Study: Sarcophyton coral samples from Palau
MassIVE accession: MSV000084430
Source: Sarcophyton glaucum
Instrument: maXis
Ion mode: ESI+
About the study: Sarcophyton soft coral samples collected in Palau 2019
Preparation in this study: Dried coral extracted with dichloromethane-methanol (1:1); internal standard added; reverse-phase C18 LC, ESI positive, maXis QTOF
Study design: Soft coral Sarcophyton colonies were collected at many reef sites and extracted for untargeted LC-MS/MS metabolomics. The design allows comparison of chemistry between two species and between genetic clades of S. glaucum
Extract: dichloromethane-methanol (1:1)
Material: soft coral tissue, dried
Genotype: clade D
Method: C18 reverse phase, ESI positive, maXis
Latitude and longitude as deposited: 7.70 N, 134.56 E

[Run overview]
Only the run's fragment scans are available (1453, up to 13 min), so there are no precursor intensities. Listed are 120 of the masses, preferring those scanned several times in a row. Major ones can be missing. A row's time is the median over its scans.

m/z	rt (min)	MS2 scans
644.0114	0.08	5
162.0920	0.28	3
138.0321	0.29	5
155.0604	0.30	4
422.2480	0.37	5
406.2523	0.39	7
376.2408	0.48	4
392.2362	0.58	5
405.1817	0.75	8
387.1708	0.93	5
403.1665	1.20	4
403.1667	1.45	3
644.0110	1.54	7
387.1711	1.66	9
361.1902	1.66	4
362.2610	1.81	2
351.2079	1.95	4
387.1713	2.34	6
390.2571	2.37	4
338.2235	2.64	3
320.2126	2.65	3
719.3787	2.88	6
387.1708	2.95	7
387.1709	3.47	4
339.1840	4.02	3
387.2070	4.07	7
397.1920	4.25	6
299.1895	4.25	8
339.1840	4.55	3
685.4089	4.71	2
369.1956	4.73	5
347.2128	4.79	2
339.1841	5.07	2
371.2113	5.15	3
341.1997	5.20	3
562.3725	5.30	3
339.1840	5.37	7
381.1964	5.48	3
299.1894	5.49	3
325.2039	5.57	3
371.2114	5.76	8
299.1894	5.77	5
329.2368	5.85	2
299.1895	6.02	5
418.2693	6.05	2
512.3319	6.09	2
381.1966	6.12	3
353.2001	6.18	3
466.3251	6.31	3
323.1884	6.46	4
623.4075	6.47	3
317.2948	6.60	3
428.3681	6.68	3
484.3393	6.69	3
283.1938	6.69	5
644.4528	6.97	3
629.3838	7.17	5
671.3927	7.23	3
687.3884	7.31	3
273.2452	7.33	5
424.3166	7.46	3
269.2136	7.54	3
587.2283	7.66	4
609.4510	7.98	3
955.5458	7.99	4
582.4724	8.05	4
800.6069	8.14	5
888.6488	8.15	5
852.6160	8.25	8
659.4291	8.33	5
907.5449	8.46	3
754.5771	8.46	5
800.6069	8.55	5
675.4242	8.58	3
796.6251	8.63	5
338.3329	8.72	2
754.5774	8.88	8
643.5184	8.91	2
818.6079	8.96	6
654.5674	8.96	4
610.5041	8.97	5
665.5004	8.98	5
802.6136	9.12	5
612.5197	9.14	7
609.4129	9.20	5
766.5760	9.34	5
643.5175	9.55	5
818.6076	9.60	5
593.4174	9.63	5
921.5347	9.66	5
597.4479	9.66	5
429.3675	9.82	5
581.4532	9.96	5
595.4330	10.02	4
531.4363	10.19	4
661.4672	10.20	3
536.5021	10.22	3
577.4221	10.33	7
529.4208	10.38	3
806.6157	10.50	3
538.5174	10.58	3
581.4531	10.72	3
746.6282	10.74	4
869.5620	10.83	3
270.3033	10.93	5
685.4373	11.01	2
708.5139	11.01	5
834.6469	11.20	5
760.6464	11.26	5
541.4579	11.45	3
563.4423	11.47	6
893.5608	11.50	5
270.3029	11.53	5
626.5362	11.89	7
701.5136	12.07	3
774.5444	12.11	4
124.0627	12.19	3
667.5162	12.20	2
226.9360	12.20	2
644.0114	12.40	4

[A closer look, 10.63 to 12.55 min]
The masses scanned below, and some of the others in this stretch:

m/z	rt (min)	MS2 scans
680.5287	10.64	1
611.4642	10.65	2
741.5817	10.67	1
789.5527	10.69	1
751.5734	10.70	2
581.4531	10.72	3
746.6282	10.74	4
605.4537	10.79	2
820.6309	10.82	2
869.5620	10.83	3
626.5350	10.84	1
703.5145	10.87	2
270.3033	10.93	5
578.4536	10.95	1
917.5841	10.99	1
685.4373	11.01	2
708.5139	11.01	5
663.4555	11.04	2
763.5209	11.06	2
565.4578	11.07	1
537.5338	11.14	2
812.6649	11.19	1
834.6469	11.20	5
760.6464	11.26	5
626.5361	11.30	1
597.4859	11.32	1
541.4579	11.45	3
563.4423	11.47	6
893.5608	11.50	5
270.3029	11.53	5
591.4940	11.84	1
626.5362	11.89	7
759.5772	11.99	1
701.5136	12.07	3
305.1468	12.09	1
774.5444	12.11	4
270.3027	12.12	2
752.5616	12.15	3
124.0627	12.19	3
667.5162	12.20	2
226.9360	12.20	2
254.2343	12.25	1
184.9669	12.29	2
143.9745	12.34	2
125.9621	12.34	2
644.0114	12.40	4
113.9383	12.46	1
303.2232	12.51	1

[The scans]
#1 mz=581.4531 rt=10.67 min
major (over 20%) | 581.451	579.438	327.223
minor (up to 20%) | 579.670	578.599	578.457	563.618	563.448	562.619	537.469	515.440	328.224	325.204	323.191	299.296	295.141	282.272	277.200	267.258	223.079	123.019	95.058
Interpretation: Fragments with one fitting formula: 123.019 C5H3N2O2+.

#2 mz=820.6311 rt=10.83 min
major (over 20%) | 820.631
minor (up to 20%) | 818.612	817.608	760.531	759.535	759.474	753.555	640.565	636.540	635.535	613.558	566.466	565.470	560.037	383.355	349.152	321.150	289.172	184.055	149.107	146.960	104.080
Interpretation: Precursor loses C6H12O6 to 640.565. Fragments with one fitting formula: 149.107 C9H13N2+.

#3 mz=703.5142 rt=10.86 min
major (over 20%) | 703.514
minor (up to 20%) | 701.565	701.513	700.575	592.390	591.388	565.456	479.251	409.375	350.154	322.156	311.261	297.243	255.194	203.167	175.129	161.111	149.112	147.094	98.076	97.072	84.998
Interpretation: No confident match or formula.

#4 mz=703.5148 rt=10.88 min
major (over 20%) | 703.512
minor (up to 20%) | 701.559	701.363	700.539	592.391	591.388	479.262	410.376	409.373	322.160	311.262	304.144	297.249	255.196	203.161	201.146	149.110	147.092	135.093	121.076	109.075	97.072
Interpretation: Fragments with one fitting formula: 147.092 C9H11N2+, 109.075 C6H9N2+.

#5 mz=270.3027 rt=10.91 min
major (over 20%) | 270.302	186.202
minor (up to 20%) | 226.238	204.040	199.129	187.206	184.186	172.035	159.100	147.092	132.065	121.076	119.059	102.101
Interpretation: No annotation.

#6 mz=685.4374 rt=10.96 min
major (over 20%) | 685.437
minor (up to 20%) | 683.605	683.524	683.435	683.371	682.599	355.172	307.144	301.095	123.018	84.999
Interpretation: Composition C42H63NaO4P+; not identified further. This ion alone may not settle the call.

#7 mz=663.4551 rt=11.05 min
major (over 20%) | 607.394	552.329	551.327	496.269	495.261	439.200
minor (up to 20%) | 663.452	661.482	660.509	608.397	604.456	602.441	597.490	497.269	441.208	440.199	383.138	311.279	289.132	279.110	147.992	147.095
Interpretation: Composition C42H64O4P+; not identified further. This scan alone may not settle the call.

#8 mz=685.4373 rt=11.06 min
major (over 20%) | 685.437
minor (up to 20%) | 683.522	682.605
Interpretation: Composition C42H63NaO4P+; not identified further. This ion alone may not settle the call.

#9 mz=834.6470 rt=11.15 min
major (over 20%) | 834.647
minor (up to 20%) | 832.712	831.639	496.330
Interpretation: Tentative composition C47H89NNaO9+. This ion alone may not settle the call.

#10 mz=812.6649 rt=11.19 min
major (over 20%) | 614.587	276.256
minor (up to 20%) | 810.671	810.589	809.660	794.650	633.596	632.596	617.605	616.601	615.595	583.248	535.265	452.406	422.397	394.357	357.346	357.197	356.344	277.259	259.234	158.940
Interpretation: Tentative composition C47H90NO9+.

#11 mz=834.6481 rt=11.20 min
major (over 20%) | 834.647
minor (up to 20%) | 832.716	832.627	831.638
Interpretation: Tentative composition C47H89NNaO9+. This ion alone may not settle the call.

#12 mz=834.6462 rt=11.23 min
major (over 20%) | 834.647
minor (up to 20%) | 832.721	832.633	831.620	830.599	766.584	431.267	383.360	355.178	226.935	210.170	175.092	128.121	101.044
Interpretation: Tentative composition C47H89NNaO9+. This ion alone may not settle the call.

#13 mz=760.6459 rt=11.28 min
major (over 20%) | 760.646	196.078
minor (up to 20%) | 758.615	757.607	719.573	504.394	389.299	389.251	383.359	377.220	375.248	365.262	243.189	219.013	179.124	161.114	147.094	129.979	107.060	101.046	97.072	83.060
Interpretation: Fragments with one fitting formula: 107.060 C6H7N2+, 83.060 C4H7N2+.

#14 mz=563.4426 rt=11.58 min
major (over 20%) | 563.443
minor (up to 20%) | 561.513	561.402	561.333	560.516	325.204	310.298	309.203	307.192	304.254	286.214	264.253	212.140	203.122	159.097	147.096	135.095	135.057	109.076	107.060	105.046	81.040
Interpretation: Fragments with one fitting formula: 109.076 C6H9N2+.

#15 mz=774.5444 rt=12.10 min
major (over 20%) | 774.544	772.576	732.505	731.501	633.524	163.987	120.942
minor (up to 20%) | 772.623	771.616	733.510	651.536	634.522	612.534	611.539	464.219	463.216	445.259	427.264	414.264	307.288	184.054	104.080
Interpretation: Tentatively the lipid PE O-38:5 (C43H78NO7P, [M+Na]+). This ion alone may not settle the call. (p = 0.51).
Peak assignments: 414.264 C25H36NO4+; 731.501 C41H73NaO7P+ (loss of C2H5N); 774.544 C43H78NNaO7P+ precursor

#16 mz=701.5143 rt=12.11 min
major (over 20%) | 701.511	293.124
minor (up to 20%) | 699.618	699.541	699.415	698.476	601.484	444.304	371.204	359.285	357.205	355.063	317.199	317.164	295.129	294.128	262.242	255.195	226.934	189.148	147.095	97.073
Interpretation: Formula candidates: C38H73N2O7S+ 0.14.

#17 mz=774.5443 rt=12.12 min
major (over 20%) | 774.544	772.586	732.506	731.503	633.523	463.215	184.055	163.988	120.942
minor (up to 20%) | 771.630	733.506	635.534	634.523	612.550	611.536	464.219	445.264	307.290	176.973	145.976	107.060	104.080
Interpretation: Tentative composition C43H78NNaO7P+. This ion alone may not settle the call.

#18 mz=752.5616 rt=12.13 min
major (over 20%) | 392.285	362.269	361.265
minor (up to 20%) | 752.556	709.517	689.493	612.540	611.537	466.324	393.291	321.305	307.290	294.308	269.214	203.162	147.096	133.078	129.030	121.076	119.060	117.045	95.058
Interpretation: Tentative composition C43H79NO7P+. This scan alone may not settle the call. (p = 0.72).
Peak assignments: 611.537 C41H71O3+; 689.493 C41H70O6P+; 709.517 C41H74O7P+ (loss of C2H5N); 752.556 C43H79NO7P+ precursor

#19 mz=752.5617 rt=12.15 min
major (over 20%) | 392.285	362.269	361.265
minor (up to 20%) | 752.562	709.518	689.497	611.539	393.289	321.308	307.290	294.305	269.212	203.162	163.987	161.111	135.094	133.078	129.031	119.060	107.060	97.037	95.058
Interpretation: Tentative composition C43H79NO7P+. This scan alone may not settle the call. (p = 0.72).
Peak assignments: 129.031 C2H10O4P+; 269.212 C16H29O3+; 611.539 C41H71O3+; 709.518 C41H74O7P+ (loss of C2H5N); 752.562 C43H79NO7P+ precursor

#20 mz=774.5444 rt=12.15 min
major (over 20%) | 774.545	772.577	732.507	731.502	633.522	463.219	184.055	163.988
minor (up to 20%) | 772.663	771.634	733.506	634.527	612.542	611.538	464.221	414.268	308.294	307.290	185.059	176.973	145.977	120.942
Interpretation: Tentative composition C43H78NNaO7P+. This ion alone may not settle the call.

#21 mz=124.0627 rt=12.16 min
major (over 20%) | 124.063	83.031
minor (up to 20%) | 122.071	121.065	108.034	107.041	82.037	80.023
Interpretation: No annotation.

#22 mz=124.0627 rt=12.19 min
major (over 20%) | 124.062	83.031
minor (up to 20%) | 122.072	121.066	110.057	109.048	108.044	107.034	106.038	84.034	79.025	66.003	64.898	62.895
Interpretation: Fragments with one fitting formula: 108.044 C6H6NO+, 107.034 C3H7O4+.

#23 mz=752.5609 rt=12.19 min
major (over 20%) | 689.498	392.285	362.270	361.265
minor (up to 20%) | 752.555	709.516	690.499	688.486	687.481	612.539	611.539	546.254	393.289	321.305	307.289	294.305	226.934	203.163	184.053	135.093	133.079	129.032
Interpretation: Tentative composition C43H79NO7P+. This scan alone may not settle the call. (p = 0.72).
Peak assignments: 129.032 C2H10O4P+; 203.163 C11H23O3+; 611.539 C41H71O3+; 709.516 C41H74O7P+ (loss of C2H5N); 752.555 C43H79NO7P+ precursor

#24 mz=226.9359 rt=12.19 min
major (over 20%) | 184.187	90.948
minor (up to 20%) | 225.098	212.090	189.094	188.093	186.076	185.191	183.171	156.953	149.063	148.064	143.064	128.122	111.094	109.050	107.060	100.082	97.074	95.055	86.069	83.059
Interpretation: Likely inorganic or metal-containing ion. This scan alone may not settle the call. (p = 0.78)

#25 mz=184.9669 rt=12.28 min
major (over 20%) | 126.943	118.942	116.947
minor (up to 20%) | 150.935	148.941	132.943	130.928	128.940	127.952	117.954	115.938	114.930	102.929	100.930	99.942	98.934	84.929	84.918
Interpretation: Likely inorganic or metal-containing ion. (p = 0.80)

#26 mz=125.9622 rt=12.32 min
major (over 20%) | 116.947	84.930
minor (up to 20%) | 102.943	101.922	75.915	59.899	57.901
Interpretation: Likely inorganic or metal-containing ion. (p = 0.80)

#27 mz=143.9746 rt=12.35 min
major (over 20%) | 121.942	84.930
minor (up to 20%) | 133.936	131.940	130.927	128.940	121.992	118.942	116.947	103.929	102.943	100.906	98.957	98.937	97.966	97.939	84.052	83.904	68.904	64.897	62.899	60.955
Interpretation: Likely inorganic or metal-containing ion. (p = 0.80)

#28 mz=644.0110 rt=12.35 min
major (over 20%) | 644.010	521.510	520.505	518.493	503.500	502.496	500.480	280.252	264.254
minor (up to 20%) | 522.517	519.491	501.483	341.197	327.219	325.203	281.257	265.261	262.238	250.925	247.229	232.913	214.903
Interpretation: Likely inorganic or metal-containing ion. This scan alone may not settle the call. (p = 0.78)

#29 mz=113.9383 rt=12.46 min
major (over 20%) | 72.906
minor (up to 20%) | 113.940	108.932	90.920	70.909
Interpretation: Likely inorganic or metal-containing ion. (p = 0.80)

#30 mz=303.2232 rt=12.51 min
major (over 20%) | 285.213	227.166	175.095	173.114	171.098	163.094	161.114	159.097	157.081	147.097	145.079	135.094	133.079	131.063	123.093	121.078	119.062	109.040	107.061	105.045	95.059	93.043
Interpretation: No confident match or formula.

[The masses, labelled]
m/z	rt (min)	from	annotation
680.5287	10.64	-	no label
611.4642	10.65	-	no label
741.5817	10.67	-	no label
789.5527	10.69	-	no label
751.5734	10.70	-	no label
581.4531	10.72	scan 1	no label
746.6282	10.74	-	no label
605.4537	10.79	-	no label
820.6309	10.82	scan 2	no label
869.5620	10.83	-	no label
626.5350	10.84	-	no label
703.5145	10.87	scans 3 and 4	no label
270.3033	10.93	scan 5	no label
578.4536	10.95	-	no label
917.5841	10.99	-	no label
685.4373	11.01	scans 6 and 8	probably C42H63NaO4P+
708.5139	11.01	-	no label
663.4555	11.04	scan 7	probably C42H64O4P+
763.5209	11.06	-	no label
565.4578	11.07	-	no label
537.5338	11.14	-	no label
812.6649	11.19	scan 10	tentatively C47H90NO9+
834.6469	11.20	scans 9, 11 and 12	tentatively C47H89NNaO9+
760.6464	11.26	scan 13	no label
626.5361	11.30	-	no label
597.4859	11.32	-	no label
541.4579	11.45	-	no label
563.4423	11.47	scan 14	no label
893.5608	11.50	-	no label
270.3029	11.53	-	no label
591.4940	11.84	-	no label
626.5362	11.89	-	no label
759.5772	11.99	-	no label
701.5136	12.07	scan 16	no label
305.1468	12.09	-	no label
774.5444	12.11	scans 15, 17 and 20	tentatively PE O-38:5, C43H78NO7P [M+Na]+
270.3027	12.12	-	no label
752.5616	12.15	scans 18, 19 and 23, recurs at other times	tentatively C43H79NO7P+ (perhaps background, or a peak's tail)
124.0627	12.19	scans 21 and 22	no label
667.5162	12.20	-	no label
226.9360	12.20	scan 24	probably an inorganic or metal-containing ion
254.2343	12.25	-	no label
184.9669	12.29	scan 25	probably an inorganic or metal-containing ion
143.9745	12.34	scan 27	probably an inorganic or metal-containing ion
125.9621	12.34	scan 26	probably an inorganic or metal-containing ion
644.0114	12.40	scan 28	probably an inorganic or metal-containing ion
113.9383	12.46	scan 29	probably an inorganic or metal-containing ion
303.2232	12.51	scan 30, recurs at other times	no label (perhaps background, or a peak's tail)